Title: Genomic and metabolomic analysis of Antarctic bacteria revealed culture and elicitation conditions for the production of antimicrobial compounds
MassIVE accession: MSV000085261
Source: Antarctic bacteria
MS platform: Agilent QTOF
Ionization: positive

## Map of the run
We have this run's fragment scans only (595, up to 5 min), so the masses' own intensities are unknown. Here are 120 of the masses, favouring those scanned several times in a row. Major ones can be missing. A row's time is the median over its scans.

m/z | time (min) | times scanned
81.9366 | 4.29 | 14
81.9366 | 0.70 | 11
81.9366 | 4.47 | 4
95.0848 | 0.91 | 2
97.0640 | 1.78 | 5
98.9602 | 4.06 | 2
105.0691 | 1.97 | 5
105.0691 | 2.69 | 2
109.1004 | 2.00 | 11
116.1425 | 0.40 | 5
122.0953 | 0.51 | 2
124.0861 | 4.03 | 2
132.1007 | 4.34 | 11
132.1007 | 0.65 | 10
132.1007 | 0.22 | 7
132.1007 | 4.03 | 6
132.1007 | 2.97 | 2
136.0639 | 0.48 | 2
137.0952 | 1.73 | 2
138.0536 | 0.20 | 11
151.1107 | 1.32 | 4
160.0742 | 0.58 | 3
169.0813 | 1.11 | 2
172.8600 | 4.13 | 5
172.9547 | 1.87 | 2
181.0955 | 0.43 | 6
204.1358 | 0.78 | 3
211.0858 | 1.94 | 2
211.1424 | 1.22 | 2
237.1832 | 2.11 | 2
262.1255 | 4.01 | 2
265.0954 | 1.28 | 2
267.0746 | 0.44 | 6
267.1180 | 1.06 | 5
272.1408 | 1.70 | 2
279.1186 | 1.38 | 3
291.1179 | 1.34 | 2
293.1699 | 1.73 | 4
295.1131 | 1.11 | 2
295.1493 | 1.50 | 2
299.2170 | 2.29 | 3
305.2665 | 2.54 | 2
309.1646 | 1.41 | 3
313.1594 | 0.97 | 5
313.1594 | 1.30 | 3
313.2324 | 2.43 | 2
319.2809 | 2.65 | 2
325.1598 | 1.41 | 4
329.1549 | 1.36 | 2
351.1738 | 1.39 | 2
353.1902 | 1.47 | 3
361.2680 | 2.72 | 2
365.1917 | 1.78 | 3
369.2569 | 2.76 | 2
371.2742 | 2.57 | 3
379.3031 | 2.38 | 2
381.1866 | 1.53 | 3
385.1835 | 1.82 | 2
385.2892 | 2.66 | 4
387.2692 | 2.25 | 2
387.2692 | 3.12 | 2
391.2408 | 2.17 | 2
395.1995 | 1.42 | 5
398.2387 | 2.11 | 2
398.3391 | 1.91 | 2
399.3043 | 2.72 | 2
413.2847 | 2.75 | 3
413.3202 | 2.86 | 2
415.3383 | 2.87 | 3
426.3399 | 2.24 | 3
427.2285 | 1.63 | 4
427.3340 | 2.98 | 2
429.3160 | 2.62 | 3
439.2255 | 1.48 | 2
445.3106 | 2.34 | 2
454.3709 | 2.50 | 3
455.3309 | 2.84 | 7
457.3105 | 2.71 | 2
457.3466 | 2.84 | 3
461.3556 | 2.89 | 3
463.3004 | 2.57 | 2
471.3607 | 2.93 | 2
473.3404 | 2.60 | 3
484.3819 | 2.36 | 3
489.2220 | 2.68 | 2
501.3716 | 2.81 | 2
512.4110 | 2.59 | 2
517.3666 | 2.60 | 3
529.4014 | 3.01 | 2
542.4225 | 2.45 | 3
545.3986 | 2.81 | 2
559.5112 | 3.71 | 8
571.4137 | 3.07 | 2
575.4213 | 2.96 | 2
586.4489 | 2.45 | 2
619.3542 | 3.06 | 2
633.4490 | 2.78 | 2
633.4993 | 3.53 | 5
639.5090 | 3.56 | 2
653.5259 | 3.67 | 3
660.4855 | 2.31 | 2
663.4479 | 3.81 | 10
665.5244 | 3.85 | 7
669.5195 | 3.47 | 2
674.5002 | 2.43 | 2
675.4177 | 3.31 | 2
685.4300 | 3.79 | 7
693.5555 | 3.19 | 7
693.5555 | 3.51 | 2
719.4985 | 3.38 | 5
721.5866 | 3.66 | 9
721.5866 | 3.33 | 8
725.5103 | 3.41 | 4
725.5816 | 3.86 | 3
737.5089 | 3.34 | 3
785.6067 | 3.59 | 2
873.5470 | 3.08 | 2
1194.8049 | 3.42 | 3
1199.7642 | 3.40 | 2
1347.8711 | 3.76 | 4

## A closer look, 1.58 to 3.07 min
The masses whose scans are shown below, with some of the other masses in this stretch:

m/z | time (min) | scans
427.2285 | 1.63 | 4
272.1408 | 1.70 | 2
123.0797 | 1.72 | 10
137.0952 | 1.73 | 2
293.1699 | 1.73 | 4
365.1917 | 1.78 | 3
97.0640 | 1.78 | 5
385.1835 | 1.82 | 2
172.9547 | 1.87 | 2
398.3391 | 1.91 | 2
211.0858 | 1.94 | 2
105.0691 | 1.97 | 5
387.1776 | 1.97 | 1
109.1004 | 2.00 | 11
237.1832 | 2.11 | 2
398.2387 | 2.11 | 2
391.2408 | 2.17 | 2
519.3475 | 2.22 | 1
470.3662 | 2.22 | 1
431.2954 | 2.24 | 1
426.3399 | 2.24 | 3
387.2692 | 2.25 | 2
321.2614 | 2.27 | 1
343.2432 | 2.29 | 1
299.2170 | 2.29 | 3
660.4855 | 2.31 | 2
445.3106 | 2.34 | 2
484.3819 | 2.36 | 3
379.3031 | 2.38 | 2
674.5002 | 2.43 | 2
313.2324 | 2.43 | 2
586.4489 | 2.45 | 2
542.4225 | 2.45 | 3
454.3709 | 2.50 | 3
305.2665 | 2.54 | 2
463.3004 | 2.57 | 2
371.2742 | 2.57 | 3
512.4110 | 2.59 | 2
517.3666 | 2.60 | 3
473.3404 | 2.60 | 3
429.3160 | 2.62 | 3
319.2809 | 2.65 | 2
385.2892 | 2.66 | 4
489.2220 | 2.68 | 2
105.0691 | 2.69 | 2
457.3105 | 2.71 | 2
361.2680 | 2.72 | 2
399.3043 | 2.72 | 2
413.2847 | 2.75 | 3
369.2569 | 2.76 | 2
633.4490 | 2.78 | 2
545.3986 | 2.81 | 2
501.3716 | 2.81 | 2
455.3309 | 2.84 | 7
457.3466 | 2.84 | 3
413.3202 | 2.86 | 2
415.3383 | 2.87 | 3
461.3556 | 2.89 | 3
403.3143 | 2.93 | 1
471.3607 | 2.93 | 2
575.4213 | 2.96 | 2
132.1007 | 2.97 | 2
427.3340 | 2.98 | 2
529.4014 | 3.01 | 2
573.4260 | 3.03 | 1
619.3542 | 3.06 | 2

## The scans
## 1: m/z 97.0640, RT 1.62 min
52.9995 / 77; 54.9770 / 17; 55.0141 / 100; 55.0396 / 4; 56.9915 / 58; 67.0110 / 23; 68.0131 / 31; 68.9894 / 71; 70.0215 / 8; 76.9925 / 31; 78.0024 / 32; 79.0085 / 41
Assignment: Ion formula probably C6H9O+. Possibly formed in the source. Much of the strong signal is not assigned to this ion.

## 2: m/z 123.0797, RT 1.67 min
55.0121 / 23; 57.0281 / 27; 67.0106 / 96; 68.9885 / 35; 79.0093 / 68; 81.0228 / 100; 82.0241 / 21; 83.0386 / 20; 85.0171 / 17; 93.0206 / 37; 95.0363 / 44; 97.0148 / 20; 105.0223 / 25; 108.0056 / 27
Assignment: Ion formula probably C8H11O+. This scan alone may not settle the call.

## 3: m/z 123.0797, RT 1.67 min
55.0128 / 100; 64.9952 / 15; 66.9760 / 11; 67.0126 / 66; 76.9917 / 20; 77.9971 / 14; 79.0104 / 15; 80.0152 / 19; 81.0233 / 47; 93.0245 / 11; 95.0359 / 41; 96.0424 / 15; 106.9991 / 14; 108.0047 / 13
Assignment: Ion formula probably C8H11O+. This scan alone may not settle the call.

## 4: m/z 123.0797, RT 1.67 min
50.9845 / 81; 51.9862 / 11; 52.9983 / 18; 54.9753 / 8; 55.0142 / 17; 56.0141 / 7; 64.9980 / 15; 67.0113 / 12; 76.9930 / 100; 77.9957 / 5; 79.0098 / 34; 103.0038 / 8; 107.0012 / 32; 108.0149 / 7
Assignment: Ion formula probably C8H11O+. This scan alone may not settle the call. Much of the strong signal is not assigned to this ion.

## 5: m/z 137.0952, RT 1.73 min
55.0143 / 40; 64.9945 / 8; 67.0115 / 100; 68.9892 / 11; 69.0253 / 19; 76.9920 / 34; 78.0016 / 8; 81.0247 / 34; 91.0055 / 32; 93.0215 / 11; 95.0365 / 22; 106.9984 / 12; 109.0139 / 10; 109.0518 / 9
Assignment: Ion formula probably C9H13O+. Much of the strong signal is not assigned to this ion.

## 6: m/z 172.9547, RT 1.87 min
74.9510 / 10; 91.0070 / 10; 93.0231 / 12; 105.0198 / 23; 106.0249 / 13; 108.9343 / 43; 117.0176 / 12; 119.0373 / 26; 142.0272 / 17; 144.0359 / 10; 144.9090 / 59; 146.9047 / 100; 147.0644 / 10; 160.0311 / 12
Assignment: Likely inorganic or metal-containing ion. This scan alone may not settle the call. (p = 0.78)

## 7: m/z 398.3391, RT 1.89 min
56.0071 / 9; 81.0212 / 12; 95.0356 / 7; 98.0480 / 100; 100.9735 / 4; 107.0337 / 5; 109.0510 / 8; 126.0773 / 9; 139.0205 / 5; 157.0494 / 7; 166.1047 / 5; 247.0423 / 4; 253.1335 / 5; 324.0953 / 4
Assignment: Ion formula probably C27H44NO+. This scan alone may not settle the call.

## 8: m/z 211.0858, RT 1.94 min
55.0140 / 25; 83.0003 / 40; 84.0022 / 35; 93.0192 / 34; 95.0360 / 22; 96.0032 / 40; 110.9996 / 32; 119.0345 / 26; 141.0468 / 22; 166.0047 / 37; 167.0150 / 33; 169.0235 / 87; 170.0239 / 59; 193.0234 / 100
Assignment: Ion formula probably C13H11N2O+. This scan alone may not settle the call.

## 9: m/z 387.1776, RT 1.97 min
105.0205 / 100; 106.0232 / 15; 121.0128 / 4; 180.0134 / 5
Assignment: Ion formula probably C22H27O6+. This scan alone may not settle the call. Much of the strong signal is not assigned to this ion.

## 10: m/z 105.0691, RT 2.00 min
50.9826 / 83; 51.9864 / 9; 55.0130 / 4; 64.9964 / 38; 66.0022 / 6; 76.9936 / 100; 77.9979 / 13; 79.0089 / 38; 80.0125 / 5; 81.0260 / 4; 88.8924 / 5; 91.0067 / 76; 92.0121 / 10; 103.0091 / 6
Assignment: Ion formula C8H9+; adduct and structure open. This scan alone may not settle the call. Much of the strong signal is not assigned to this ion.

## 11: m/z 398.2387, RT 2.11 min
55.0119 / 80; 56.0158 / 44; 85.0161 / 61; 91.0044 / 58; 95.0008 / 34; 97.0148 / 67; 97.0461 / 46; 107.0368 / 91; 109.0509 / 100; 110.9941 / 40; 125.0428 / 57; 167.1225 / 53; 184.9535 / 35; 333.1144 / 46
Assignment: Tentatively CC(C)(C)C(=O)Nc1cc(NC(=O)C(C)(C)C)cc(NC(=O)C(C)(C)C)c1 (C21H33N3O3, [M+Na]+). (p = 0.54) Likely class: Benzene and substituted derivatives. This ion alone may not settle the call.

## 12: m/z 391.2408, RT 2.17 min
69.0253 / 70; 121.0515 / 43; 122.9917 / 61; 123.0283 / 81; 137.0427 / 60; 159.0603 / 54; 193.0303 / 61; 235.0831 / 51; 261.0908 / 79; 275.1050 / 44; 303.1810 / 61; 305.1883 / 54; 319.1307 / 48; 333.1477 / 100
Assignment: Ion formula probably C21H36NaO5+. This ion alone may not settle the call.

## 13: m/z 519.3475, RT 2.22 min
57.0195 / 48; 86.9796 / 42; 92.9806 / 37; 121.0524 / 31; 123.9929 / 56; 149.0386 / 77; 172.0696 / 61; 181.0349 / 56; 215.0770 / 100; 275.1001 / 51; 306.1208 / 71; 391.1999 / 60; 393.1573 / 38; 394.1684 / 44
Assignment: Ion formula probably C25H52NaO9+. This ion alone may not settle the call.

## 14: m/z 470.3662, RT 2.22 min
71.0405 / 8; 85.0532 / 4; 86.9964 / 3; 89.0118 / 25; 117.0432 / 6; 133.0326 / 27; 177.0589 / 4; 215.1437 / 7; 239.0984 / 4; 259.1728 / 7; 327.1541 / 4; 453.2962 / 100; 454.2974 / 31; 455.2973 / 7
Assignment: Ion formula probably C23H52NO8+. This scan alone may not settle the call.

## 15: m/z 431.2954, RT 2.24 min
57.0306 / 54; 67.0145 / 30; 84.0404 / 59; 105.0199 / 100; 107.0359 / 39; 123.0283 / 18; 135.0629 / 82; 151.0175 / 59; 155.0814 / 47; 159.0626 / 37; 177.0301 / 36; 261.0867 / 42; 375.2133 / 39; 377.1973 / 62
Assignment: Ion formula C21H44NaO7+; adduct and structure open. This ion alone may not settle the call.

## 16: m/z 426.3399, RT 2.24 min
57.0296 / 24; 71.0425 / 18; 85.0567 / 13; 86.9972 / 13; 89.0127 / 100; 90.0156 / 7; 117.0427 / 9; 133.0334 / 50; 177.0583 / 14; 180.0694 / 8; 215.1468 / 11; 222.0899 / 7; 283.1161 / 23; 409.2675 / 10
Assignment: Ion formula C21H48NO7+; adduct and structure open. This scan alone may not settle the call. Much of the strong signal is not assigned to this ion.

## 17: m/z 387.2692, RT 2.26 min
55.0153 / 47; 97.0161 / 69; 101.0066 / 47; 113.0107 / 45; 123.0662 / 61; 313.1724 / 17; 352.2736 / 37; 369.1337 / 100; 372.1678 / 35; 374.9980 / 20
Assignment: Ion formula probably C19H40NaO6+. This ion alone may not settle the call.

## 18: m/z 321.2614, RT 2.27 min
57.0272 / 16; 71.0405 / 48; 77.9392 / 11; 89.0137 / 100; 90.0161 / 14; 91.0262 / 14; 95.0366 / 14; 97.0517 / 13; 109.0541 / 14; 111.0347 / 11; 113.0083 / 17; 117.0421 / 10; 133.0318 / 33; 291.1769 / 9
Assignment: Ion formula probably C17H37O5+. This scan alone may not settle the call. Much of the strong signal is not assigned to this ion.

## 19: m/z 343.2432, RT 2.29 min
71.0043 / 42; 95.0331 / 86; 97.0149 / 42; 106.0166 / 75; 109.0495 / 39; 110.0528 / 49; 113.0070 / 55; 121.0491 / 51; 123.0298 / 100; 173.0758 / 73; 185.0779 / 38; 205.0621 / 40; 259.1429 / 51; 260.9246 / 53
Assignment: Ion formula probably C17H36NaO5+. This ion alone may not settle the call.

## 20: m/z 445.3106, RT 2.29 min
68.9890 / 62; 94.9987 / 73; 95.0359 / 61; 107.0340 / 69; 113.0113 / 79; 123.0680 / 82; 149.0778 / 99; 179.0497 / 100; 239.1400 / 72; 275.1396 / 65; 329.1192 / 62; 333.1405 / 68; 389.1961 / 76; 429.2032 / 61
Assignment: Ion formula C22H46NaO7+; adduct and structure open. This ion alone may not settle the call.

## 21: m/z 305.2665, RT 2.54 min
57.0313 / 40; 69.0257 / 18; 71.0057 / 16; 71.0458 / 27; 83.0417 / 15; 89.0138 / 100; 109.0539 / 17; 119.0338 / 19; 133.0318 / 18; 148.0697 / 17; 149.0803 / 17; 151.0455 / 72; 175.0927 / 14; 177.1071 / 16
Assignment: No formula scored well. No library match.

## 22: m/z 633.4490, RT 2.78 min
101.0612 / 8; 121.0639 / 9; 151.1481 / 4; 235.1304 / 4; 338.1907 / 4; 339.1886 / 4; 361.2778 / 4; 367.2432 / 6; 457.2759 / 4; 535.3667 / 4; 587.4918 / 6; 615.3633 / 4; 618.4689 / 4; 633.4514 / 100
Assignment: Low-mass fragments fit 151.1481 C11H19+. No formula scored well. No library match.

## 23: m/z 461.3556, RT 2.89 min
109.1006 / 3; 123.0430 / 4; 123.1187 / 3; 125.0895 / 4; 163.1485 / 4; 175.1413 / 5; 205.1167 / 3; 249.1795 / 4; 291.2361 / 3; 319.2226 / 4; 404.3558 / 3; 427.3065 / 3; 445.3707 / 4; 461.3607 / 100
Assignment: Low-mass fragments fit 163.1485 C12H19+. No formula scored well. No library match.

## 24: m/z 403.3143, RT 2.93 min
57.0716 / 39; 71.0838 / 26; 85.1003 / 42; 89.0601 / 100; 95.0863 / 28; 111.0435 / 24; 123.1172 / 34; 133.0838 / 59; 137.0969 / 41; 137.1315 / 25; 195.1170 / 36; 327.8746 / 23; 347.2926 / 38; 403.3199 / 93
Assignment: Ion formula probably C24H44NaO3+. This ion alone may not settle the call. (p = 0.79).
Peak formulas, by exact mass: 71.0838 C5H11+ | 85.1003 C6H13+ | 95.0863 C7H11+ | 111.0435 C6H7O2+ | 123.1172 C9H15+ | 137.0969 C9H13O+ | 137.1315 C10H17+ | 403.3199 C24H44NaO3+ (precursor)

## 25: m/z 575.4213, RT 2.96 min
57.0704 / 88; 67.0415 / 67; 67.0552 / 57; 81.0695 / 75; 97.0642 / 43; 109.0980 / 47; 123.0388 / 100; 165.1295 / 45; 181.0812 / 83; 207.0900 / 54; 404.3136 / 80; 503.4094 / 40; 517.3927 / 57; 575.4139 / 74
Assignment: Low-mass fragments fit 67.0552 C5H7+, 57.0704 C4H9+. No formula scored well. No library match.

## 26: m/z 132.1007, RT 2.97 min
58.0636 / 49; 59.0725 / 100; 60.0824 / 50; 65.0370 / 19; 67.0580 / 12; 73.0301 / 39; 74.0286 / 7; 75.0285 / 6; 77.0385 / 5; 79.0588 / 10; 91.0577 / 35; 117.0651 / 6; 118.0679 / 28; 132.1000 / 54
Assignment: Likely Beta-alanine betaine, C[N+](C)(C)CCC(=O)[O-] or a close isomer (C6H13NO2, [M+H]+). (p = 0.72). Likely class: Organonitrogen compounds. This scan alone may not settle the call.
Peak formulas, by exact mass: 58.0636 C3H8N+ dimethyliminium | 65.0370 C5H5+ | 132.1000 C6H14NO2+ (precursor)

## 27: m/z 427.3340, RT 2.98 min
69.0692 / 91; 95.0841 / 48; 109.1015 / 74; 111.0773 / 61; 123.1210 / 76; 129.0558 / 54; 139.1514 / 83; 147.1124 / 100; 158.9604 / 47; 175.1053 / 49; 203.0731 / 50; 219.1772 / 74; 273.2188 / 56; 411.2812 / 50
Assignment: Low-mass fragments fit 109.1015 C8H13+, 69.0692 C5H9+. No formula scored well. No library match.

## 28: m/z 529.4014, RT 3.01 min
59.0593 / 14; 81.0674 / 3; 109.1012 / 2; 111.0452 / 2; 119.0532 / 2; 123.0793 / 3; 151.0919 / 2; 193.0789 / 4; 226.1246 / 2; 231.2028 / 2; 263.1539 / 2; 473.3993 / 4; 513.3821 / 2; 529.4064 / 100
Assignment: Low-mass fragments fit 111.0452 C6H7O2+, 109.1012 C8H13+, 59.0593 C2H7N2+. No formula scored well. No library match.

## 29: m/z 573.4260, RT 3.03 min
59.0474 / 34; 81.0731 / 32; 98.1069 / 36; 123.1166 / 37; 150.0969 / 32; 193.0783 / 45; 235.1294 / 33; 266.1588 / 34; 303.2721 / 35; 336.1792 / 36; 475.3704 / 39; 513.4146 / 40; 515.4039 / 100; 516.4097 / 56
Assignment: Low-mass fragments fit 123.1166 C9H15+, 59.0474 C3H7O+. No formula scored well. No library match.

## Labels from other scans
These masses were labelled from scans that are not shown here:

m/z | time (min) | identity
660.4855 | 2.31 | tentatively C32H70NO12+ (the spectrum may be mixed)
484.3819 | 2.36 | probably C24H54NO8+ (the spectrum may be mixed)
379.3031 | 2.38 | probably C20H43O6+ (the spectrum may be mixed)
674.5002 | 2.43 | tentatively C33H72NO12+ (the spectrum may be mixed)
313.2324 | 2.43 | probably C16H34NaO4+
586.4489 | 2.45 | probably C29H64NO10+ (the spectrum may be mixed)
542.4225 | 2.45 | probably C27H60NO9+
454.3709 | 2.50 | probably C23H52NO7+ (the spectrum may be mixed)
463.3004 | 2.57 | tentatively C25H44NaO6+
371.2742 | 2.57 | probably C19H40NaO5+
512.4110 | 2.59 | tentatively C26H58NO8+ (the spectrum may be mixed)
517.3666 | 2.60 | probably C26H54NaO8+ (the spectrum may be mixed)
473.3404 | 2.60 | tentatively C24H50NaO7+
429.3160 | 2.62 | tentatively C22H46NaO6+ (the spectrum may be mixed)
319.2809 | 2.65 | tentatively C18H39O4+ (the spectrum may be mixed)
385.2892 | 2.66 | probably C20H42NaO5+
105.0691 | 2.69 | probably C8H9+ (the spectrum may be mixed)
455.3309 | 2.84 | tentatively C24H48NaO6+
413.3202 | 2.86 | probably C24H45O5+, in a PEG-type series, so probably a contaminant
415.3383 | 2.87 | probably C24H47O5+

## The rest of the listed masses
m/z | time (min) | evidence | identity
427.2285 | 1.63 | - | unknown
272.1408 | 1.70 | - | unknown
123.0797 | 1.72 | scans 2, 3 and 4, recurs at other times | tentatively C8H11O+ (perhaps background, or a peak's tail)
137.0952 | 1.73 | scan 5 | tentatively C9H13O+ (the spectrum may be mixed)
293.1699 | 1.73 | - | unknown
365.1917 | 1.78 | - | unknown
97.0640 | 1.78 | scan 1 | tentatively C6H9O+ (the spectrum may be mixed)
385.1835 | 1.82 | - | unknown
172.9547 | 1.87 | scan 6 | probably an inorganic or metal-containing ion
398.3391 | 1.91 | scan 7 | tentatively C27H44NO+
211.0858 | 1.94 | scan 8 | tentatively C13H11N2O+
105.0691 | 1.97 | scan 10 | probably C8H9+ (the spectrum may be mixed)
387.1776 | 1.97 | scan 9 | tentatively C22H27O6+ (the spectrum may be mixed)
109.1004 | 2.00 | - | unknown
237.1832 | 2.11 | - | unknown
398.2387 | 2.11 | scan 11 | tentatively CC(C)(C)C(=O)Nc1cc(NC(=O)C(C)(C)C)cc(NC(=O)C(C)(C)C)c1, C21H33N3O3 [M+Na]+, usually a lab contaminant
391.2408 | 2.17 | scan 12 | tentatively C21H36NaO5+
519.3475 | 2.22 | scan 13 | tentatively C25H52NaO9+
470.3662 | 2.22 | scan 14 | tentatively C23H52NO8+
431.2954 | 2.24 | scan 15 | probably C21H44NaO7+
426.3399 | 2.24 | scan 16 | probably C21H48NO7+ (the spectrum may be mixed)
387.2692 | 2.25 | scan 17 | tentatively C19H40NaO6+
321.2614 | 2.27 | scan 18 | tentatively C17H37O5+ (the spectrum may be mixed)
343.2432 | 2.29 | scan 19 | tentatively C17H36NaO5+
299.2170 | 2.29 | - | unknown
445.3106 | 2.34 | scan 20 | probably C22H46NaO7+
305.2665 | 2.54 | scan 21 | unknown
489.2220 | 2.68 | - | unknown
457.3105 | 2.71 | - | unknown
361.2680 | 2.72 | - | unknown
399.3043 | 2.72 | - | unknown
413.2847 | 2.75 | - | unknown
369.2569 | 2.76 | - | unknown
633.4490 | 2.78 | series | probably an ethoxylated polymer, one of a series with steps of C2H4O
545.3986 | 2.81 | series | probably an ethoxylated polymer, one of a series with steps of C2H4O
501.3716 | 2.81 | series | probably an ethoxylated polymer, one of a series with steps of C2H4O
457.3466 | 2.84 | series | probably an ethoxylated polymer, one of a series with steps of C2H4O
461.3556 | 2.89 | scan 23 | unknown
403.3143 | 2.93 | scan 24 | tentatively C24H44NaO3+
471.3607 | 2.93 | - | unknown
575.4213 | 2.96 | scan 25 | unknown
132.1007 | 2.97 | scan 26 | likely Beta-alanine betaine or an isomer, C6H13NO2 [M+H]+
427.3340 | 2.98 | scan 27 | unknown
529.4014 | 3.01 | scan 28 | unknown
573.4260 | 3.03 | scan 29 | unknown
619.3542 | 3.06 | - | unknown